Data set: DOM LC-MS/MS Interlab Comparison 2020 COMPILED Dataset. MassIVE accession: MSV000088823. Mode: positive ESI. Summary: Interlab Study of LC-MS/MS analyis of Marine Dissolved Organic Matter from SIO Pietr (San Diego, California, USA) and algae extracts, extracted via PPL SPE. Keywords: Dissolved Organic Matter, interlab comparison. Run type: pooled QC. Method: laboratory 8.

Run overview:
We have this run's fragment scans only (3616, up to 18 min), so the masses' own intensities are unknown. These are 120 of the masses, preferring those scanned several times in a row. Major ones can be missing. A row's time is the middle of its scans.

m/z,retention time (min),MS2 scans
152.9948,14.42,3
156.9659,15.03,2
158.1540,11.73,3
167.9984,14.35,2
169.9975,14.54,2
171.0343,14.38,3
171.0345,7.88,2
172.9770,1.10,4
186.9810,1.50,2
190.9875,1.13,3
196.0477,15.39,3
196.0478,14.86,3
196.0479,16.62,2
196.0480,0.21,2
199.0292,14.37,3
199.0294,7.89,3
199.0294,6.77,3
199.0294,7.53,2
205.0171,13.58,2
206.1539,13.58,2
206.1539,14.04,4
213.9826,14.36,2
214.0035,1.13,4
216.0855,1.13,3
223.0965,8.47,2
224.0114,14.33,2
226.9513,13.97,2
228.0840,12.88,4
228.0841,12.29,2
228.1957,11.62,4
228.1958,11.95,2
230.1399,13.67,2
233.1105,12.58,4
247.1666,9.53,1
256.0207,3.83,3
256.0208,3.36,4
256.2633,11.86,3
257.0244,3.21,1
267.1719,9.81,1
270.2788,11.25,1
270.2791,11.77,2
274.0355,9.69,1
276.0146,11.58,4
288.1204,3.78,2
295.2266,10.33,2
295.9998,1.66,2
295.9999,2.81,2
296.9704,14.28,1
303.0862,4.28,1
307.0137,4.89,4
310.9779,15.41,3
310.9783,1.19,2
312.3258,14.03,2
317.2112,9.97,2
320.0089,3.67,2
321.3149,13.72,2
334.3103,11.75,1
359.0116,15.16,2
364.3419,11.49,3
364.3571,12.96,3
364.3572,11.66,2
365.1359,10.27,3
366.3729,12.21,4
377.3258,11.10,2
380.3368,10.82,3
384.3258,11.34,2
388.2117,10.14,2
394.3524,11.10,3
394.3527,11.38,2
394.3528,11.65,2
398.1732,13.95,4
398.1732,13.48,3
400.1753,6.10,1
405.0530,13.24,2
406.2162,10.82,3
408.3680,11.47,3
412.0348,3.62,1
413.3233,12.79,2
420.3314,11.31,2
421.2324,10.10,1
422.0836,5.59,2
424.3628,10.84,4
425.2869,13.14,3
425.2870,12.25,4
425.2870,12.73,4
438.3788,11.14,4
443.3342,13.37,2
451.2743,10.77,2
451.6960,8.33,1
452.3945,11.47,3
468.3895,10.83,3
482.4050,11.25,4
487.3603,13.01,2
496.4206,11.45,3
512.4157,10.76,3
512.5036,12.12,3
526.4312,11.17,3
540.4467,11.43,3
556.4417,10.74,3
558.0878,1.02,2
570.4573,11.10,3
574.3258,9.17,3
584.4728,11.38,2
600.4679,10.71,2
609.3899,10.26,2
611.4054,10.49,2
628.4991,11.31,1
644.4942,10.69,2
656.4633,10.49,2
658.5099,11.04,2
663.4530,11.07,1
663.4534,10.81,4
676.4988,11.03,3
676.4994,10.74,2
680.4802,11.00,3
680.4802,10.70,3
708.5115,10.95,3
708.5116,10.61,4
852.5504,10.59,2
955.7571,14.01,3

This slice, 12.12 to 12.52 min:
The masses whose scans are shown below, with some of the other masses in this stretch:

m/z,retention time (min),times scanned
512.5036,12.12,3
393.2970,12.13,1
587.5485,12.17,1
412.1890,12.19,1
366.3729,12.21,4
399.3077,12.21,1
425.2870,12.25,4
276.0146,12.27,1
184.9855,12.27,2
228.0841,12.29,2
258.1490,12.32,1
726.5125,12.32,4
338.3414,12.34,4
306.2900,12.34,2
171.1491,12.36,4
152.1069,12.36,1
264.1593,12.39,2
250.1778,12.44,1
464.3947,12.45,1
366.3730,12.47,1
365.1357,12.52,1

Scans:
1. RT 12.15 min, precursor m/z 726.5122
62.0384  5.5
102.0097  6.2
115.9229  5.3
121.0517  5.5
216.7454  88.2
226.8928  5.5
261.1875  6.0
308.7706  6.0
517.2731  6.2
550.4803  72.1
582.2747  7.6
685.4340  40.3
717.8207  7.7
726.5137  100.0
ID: Tentative composition C38H73NNaO10+. A better scan would help confirm this.

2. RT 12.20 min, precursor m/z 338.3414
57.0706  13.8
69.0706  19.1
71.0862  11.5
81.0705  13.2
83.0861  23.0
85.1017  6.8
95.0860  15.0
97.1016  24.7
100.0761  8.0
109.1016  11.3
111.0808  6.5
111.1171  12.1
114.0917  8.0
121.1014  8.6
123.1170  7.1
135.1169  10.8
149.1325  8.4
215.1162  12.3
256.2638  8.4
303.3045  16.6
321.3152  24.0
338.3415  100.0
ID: Lipid FA 22:1 amide (C22H43NO, [M+H]+), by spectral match. The chain is known only by its carbons and double bonds. Compound class: fatty acid amide.
Annotated peaks:
  57.0706 C4H9+
  69.0706 C5H9+
  71.0862 C5H11+
  81.0705 C6H9+
  83.0861 C6H11+
  85.1017 C6H13+
  95.0860 C7H11+
  97.1016 C7H13+
  100.0761 C5H10NO+
  109.1016 C8H13+
  111.0808 C7H11O+
  111.1171 C8H15+
  114.0917 C6H12NO+
  121.1014 C9H13+
  123.1170 C9H15+
  135.1169 C10H15+
  149.1325 C11H17+
  303.3045 C22H39+ (loss of H2O + NH3)
  321.3152 C22H41O+ (loss of NH3)
  338.3415 precursor

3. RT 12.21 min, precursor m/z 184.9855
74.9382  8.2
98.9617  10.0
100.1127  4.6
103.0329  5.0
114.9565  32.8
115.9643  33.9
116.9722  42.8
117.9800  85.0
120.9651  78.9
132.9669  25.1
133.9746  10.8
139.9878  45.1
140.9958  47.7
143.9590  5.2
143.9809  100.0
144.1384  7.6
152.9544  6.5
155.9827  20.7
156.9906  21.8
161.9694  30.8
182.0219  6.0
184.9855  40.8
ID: Reads as inorganic or metal-containing ion. A better scan would help confirm this. Confidence 0.78.

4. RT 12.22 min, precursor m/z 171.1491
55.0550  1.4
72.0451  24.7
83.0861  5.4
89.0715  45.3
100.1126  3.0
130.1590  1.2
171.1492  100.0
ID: Ion C9H19N2O+, likely [M+H]+ of C9H18N2O; structure open. Confidence 0.90.
Annotated peaks:
  72.0451 C3H6NO+ (loss of C6H13N)
  83.0861 C6H11+ (loss of C3H8N2O)
  89.0715 C3H9N2O+ (loss of C6H10)
  100.1126 C6H14N+ (loss of C3H5NO)
  171.1492 precursor
Structure candidates for C9H18N2O [M+H]+, most likely first:
  3-Cyclohexyl-1,1-dimethylurea, CN(C)C(=O)NC1CCCCC1 0.28
  something else 0.72

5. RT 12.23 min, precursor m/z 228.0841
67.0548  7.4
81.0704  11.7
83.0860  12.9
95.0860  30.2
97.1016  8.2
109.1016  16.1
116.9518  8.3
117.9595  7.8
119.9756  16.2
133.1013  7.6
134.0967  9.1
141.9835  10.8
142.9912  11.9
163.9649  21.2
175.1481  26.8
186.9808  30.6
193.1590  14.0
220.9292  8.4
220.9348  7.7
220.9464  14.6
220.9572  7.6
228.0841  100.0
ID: No confident match or formula.

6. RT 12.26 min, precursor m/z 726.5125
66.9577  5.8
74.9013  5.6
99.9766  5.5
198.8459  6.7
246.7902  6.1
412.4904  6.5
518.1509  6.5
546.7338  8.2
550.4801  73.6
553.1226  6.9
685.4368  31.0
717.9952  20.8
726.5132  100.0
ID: Tentative composition C38H73NNaO10+. A better scan would help confirm this.

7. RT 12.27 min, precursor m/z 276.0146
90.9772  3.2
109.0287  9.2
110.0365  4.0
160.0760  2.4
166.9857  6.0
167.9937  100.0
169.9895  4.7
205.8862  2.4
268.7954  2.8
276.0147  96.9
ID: Tentative composition C13H10NO2S2+. Confidence 0.58. Class: Benzothiazoles.
Annotated peaks:
  109.0287 C6H5O2+ (loss of C7H5NS2)
  167.9937 C7H6NS2+ (loss of C6H4O2)
  276.0147 precursor
Structure candidates for C13H9NO2S2 [M+H]+, most likely first:
  2-(1,3-benzothiazol-2-ylsulfanyl)benzene-1,4-diol, Oc1ccc(O)c(Sc2nc3ccccc3s2)c1 0.25
  something else 0.75

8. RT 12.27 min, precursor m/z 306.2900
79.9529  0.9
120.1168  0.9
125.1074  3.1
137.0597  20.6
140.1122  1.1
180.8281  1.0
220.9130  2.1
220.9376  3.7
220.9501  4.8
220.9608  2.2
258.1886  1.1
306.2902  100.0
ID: Tentative composition C19H36N3+. A better scan would help confirm this.

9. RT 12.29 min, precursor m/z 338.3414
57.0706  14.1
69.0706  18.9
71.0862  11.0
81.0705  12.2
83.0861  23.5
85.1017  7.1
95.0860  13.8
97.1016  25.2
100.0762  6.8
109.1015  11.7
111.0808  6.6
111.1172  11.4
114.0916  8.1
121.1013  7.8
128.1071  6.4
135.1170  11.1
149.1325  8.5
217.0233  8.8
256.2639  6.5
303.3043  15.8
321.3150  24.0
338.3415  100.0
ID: Tentatively the lipid FA 22:1 amide (C22H43NO, [M+H]+). Confidence 0.58.
Annotated peaks:
  57.0706 C4H9+
  69.0706 C5H9+
  71.0862 C5H11+
  81.0705 C6H9+
  83.0861 C6H11+
  85.1017 C6H13+
  95.0860 C7H11+
  97.1016 C7H13+
  100.0762 C5H10NO+
  109.1015 C8H13+
  111.0808 C7H11O+
  111.1172 C8H15+
  114.0916 C6H12NO+
  121.1013 C9H13+
  128.1071 C7H14NO+
  135.1170 C10H15+
  149.1325 C11H17+
  256.2639 C16H34NO+ (loss of C6H10)
  338.3415 precursor

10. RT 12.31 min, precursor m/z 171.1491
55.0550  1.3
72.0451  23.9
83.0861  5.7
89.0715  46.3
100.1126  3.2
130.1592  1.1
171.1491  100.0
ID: Ion C9H19N2O+, likely [M+H]+ of C9H18N2O; structure open. Confidence 0.90.
Annotated peaks:
  72.0451 C3H6NO+ (loss of C6H13N)
  83.0861 C6H11+ (loss of C3H8N2O)
  89.0715 C3H9N2O+ (loss of C6H10)
  100.1126 C6H14N+ (loss of C3H5NO)
  171.1491 precursor
Structure candidates for C9H18N2O [M+H]+, most likely first:
  3-Cyclohexyl-1,1-dimethylurea, CN(C)C(=O)NC1CCCCC1 0.28
  something else 0.72

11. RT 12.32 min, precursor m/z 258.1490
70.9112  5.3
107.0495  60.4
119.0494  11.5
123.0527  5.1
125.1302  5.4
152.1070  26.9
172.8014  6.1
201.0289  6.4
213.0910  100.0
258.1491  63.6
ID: Ion C16H20NO2+, likely [M+H]+ of C16H19NO2; structure open. Confidence 0.86.
Annotated peaks:
  107.0495 C7H7O+ (loss of C9H13NO)
  119.0494 C8H7O+ (loss of C8H13NO)
  152.1070 C9H14NO+ (loss of C7H6O)
  213.0910 C14H13O2+ (loss of C2H7N)
  258.1491 precursor

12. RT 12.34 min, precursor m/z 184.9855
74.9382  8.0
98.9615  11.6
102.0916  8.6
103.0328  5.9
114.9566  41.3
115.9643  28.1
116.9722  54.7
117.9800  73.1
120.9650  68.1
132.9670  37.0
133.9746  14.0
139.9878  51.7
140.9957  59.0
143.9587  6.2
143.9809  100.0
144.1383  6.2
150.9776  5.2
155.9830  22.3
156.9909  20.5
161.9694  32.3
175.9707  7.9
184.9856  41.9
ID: Reads as inorganic or metal-containing ion. Confidence 0.80.

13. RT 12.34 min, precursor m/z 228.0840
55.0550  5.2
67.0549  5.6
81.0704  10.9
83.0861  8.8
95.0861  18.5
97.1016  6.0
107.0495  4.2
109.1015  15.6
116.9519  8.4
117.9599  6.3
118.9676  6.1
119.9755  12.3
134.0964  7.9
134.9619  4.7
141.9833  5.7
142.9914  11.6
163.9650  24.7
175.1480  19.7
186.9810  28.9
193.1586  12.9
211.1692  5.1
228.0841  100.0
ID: No confident match or formula.

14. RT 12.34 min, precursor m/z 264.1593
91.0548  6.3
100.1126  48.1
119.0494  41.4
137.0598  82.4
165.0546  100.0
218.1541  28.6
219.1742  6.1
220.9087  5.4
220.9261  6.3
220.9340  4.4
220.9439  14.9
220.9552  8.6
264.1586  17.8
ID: Ion C15H22NO3+, likely [M+H]+ of C15H21NO3; structure open. Confidence 0.98. Class: Carboxylic acids and derivatives.
Annotated peaks:
  91.0548 C7H7+ (loss of C8H15NO3)
  100.1126 C6H14N+ (loss of C9H8O3)
  119.0494 C8H7O+ (loss of C7H15NO2)
  137.0598 C8H9O2+ (loss of C7H13NO)
  165.0546 C9H9O3+ (loss of C6H13N)
  218.1541 C14H20NO+ (loss of CH2O2)
  264.1586 precursor
Structure candidates for C15H21NO3 [M+H]+, most likely first:
  2-(cyclohexylamino)-2-(4-hydroxyphenyl)propanoic acid, CC(NC1CCCCC1)(C(=O)O)c1ccc(O)cc1 0.21
  something else 0.79

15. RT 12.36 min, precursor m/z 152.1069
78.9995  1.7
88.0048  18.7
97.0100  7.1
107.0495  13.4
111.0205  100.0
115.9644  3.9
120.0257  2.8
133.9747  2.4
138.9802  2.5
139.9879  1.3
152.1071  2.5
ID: Tentative composition C9H14NO+. Some main peaks are unassigned, so the spectrum may be mixed.

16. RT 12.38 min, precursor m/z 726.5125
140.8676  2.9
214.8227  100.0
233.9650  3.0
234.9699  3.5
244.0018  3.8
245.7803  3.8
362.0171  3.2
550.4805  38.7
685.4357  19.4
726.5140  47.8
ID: Tentative composition C38H73NNaO10+. A better scan would help confirm this. Some main peaks are unassigned, so the spectrum may be mixed.

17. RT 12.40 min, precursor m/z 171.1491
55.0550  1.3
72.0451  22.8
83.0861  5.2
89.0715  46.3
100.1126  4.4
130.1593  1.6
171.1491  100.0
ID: Ion C9H19N2O+, likely [M+H]+ of C9H18N2O; structure open. Confidence 0.90.
Annotated peaks:
  72.0451 C3H6NO+ (loss of C6H13N)
  83.0861 C6H11+ (loss of C3H8N2O)
  89.0715 C3H9N2O+ (loss of C6H10)
  100.1126 C6H14N+ (loss of C3H5NO)
  171.1491 precursor
Structure candidates for C9H18N2O [M+H]+, most likely first:
  3-Cyclohexyl-1,1-dimethylurea, CN(C)C(=O)NC1CCCCC1 0.28
  something else 0.72

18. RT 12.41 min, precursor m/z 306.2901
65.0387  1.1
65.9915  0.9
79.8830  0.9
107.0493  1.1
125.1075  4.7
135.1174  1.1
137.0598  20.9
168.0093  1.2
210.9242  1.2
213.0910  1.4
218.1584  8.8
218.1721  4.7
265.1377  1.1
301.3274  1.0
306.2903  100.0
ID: Unknown.

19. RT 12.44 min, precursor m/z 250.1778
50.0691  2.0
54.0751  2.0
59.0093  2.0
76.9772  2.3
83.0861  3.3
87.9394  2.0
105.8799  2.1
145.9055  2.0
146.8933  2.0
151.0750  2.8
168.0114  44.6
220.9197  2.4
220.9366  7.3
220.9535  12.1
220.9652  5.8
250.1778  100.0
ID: The ion is C13H25NNaO2+. This ion alone may not settle the call.

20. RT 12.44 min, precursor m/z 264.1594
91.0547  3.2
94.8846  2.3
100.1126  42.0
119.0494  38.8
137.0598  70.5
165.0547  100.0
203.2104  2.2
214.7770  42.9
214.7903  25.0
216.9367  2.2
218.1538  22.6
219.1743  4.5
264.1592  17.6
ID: Ion C15H22NO3+, likely [M+H]+ of C15H21NO3; structure open. Confidence 0.97. Class: Carboxylic acids and derivatives.
Annotated peaks:
  100.1126 C6H14N+ (loss of C9H8O3)
  119.0494 C8H7O+ (loss of C7H15NO2)
  137.0598 C8H9O2+ (loss of C7H13NO)
  165.0547 C9H9O3+ (loss of C6H13N)
  218.1538 C14H20NO+ (loss of CH2O2)
  264.1592 precursor
Structure candidates for C15H21NO3 [M+H]+, most likely first:
  2-(cyclohexylamino)-2-(4-hydroxyphenyl)propanoic acid, CC(NC1CCCCC1)(C(=O)O)c1ccc(O)cc1 0.21
  something else 0.79

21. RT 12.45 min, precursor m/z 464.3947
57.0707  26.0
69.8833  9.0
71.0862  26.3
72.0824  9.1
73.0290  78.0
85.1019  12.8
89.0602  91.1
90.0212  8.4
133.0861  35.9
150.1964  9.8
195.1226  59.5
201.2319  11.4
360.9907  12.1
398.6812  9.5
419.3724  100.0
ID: Tentative composition C25H54NO6+. Confidence 0.65.
Annotated peaks:
  57.0707 C4H9+
  71.0862 C5H11+
  73.0290 C3H5O2+
  85.1019 C6H13+
  195.1226 C8H19O5+

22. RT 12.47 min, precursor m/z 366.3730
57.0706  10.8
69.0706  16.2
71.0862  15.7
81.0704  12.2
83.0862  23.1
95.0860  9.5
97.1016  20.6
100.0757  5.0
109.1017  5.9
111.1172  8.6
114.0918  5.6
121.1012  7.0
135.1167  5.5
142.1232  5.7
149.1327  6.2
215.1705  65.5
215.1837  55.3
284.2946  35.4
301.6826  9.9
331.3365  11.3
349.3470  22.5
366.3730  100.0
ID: The ion is C24H48NO+. Confidence 0.92.
Annotated peaks:
  57.0706 C4H9+
  69.0706 C5H9+
  71.0862 C5H11+
  81.0704 C6H9+
  83.0862 C6H11+
  95.0860 C7H11+
  97.1016 C7H13+
  100.0757 C5H10NO+
  109.1017 C8H13+
  111.1172 C8H15+
  114.0918 C6H12NO+
  121.1012 C9H13+
  135.1167 C10H15+
  142.1232 C8H16NO+
  149.1327 C11H17+
  284.2946 C18H38NO+ (loss of C6H10)
  331.3365 C24H43+ (loss of H2O + NH3)
  349.3470 C24H45O+ (loss of NH3)
  366.3730 precursor

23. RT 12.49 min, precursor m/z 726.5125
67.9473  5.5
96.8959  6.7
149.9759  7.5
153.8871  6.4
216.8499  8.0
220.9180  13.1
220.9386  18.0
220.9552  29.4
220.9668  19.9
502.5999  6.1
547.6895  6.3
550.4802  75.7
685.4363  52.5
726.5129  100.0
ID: Tentative composition C38H73NNaO10+. A better scan would help confirm this.

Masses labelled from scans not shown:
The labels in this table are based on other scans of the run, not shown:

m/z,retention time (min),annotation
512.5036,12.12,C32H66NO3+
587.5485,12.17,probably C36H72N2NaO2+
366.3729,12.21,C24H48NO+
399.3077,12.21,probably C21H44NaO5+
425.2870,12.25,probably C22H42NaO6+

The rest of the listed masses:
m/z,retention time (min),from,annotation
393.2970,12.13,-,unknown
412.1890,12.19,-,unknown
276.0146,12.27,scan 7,tentatively C13H10NO2S2+
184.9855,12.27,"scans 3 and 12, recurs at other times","probably an inorganic or metal-containing ion (perhaps background, or a peak's tail)"
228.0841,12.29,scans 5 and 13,unknown
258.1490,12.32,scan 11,probably C16H19NO2 [M+H]+
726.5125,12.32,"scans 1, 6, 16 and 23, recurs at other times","tentatively C38H73NNaO10+ (perhaps background, or a peak's tail)"
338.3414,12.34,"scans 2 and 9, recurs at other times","putatively FA 22:1 amide, C22H43NO [M+H]+, usually a lab contaminant (perhaps background, or a peak's tail)"
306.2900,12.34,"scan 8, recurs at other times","tentatively C19H36N3+ (perhaps background, or a peak's tail)"
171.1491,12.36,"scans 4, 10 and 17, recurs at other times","probably C9H18N2O [M+H]+ (perhaps background, or a peak's tail)"
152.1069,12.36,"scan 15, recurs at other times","tentatively C9H14NO+ (the spectrum may be mixed) (perhaps background, or a peak's tail)"
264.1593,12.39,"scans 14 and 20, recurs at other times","probably C15H21NO3 [M+H]+ (perhaps background, or a peak's tail)"
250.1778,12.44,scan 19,probably C13H25NNaO2+
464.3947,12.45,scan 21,tentatively C25H54NO6+
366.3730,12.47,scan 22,C24H48NO+
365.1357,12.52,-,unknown